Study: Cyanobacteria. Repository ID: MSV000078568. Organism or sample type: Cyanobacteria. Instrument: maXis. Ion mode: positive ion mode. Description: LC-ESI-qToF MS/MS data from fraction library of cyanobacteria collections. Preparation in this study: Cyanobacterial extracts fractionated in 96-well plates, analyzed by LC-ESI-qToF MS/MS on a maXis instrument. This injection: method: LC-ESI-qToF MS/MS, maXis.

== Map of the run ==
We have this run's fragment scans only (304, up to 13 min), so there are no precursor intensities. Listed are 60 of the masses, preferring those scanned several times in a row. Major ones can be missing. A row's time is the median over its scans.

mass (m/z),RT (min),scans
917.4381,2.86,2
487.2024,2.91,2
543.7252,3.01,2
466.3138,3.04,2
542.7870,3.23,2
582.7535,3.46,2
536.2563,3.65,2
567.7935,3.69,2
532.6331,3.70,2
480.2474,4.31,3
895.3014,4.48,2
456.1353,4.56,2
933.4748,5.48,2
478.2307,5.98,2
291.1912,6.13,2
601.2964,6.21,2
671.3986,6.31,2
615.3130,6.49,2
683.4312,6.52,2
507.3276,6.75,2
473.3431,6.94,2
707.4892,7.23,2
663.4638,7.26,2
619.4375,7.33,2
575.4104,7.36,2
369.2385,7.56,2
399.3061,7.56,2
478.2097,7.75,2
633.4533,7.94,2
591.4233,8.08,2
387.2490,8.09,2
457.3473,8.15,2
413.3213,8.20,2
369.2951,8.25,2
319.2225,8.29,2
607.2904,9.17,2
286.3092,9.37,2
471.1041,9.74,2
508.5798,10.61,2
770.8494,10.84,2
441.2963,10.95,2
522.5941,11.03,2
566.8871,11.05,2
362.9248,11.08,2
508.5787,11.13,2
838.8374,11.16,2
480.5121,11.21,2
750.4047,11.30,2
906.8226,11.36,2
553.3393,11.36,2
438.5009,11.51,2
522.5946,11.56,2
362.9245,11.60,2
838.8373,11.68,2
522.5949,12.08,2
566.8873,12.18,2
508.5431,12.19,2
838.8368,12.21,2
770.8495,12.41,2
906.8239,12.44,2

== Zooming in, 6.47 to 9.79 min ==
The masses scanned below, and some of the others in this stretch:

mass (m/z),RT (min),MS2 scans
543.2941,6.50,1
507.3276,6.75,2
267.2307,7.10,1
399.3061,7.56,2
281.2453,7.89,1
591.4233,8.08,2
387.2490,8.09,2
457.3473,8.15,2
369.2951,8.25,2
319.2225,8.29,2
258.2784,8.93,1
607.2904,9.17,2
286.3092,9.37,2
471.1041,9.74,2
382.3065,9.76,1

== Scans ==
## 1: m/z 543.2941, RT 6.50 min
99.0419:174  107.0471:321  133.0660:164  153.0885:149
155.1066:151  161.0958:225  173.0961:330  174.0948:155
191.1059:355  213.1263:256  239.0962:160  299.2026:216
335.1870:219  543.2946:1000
Ion formula probably C31H43O8+. (p = 0.57).
Fragment ions:
- m/z 133.0660 C9H9O+
- m/z 155.1066 C9H15O2+
- m/z 161.0958 C11H13O+
- m/z 173.0961 C12H13O+
- m/z 191.1059 C12H15O2+
- m/z 213.1263 C15H17O+
- m/z 299.2026 C20H27O2+
- m/z 335.1870 C19H27O5+
- m/z 543.2946 C31H43O8+ precursor

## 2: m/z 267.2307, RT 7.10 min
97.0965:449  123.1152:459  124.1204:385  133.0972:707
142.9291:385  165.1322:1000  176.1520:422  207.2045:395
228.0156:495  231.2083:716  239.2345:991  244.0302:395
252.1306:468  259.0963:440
Ion formula probably C17H31O2+. Some main peaks are unassigned, so the spectrum may be mixed.

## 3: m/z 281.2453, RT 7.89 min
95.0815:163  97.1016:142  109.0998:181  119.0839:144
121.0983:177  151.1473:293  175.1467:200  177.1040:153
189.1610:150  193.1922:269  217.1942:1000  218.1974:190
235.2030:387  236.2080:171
Likely the lipid FA 16:2 ethyl ester (C18H32O2, [M+H]+). (p = 0.70).
Fragment ions:
- m/z 97.1016 C7H13+
- m/z 109.0998 C8H13+
- m/z 119.0839 C9H11+
- m/z 151.1473 C11H19+
- m/z 217.1942 C16H25+
- m/z 235.2030 C16H27O+ (C2H6O lost)

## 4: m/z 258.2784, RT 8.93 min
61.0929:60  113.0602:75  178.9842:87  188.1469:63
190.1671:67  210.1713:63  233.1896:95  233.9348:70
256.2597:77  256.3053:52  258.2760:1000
Ion formula probably C16H36NO+. A better scan would help confirm this.

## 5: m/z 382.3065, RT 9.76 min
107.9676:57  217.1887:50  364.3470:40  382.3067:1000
Ion formula probably C24H41NNaO+. Another ion of the same compound would help confirm this.

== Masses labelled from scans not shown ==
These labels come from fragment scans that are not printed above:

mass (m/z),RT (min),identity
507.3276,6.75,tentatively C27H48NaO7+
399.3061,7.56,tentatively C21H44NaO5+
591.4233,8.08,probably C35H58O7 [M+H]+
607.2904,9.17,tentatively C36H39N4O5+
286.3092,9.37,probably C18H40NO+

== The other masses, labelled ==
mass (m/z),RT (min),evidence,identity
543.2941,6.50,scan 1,tentatively C31H43O8+
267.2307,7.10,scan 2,tentatively C17H31O2+ (the spectrum may be mixed)
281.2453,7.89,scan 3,"likely FA 16:2 ethyl ester, C18H32O2 [M+H]+"
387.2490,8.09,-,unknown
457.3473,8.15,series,"probably a PEG-type polymer or detergent, one of a series with steps of C2H4O"
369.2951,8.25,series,"probably a PEG-type polymer or detergent, one of a series with steps of C2H4O"
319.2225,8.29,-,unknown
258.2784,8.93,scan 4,tentatively C16H36NO+
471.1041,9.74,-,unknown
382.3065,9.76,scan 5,tentatively C24H41NNaO+